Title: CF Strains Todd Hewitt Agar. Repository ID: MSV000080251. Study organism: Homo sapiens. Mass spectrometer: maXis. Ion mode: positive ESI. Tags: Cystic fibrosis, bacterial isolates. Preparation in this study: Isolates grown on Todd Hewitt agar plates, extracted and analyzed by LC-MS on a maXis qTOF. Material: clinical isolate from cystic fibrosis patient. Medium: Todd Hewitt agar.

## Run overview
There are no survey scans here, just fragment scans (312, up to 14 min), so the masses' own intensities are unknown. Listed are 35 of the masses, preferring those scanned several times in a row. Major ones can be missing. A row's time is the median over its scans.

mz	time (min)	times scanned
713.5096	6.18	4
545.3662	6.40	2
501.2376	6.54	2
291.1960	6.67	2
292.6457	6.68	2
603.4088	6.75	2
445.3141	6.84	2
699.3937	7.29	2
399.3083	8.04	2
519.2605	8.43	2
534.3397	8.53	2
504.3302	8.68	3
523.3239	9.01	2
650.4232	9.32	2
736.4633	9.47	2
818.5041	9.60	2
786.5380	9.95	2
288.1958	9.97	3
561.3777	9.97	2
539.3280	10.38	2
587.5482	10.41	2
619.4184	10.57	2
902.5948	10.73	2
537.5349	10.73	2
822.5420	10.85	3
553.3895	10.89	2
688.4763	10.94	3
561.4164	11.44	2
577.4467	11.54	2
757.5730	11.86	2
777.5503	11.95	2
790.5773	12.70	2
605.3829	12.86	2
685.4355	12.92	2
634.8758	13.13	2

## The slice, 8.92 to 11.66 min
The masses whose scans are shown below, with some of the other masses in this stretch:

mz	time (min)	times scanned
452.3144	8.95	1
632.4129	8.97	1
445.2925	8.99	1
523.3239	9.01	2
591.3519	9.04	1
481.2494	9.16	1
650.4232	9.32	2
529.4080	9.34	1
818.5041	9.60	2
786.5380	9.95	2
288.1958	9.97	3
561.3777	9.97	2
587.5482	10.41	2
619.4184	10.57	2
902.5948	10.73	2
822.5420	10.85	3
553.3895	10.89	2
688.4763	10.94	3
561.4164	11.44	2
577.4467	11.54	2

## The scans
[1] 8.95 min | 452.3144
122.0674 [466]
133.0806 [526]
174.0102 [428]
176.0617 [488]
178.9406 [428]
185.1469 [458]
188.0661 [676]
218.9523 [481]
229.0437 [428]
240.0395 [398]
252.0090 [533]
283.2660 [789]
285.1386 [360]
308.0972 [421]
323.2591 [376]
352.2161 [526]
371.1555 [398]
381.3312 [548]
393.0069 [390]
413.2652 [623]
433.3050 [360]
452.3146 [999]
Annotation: Composition C27H43NNaO3+; not identified further. Another ion of the same compound would help confirm this. Much of the strong signal is not assigned to this ion.

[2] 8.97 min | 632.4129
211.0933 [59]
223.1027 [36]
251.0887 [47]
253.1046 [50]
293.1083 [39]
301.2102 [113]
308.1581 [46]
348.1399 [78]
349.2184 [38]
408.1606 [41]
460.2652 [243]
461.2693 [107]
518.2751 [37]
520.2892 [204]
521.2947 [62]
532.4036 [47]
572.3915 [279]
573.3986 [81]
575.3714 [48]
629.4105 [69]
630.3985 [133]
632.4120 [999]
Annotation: Mass differences fit C2H4O2 to 572.3915. Tentative formulas, best first: C34H59NNaO8+, score 0.12.

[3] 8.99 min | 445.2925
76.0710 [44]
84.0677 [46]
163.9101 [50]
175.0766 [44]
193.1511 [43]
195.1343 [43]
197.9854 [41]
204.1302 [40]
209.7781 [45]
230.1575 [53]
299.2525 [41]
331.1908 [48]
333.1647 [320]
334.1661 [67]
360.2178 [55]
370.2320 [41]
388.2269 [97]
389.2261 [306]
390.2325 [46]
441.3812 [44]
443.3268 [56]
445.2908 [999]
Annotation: Tentative composition C25H42NaO5+. Another ion of the same compound would help confirm this.

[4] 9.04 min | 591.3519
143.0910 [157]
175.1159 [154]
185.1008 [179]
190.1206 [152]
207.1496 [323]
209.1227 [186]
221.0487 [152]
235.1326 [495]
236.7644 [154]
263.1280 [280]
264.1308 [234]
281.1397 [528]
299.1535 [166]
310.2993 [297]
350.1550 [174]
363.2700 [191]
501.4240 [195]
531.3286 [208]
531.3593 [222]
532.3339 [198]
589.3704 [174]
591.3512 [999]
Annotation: Mass differences fit C2H4O2 to 531.3286. By mass alone: 143.0910 C5H11N4O+.

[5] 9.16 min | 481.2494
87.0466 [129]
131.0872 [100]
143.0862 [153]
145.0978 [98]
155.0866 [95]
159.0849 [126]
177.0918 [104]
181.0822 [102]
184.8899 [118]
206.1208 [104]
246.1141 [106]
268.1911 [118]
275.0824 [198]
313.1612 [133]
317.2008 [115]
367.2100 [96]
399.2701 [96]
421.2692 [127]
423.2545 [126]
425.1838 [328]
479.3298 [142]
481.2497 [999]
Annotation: Mass differences fit C4H8 to 425.1838. By mass alone: 143.0862 C11H11+.

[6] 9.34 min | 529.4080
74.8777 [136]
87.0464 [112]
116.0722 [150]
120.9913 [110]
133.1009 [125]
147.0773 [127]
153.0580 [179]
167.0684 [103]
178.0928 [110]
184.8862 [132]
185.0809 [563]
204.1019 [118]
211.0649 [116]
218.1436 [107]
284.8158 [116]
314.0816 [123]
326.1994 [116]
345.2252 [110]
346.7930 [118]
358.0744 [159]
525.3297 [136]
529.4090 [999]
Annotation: By mass alone: 133.1009 C10H13+.

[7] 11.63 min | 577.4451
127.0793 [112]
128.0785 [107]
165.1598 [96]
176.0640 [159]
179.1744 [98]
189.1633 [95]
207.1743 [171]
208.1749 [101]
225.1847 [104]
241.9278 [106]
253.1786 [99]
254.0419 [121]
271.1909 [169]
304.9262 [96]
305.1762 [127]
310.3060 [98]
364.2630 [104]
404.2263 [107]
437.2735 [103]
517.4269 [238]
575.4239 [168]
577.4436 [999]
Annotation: Tentative composition C35H61O6+.

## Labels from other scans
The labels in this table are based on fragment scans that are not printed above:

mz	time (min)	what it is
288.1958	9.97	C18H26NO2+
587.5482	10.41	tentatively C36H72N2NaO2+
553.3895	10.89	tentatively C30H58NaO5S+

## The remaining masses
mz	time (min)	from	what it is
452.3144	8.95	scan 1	probably C27H43NNaO3+ (the spectrum may be mixed)
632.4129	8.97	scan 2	no label
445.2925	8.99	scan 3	tentatively C25H42NaO5+
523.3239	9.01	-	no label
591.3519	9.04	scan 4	no label
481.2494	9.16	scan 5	no label
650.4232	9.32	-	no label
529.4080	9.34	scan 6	no label
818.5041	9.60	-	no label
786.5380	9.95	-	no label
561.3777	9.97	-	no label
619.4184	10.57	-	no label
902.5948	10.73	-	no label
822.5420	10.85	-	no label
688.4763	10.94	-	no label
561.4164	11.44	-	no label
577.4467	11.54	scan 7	tentatively C35H61O6+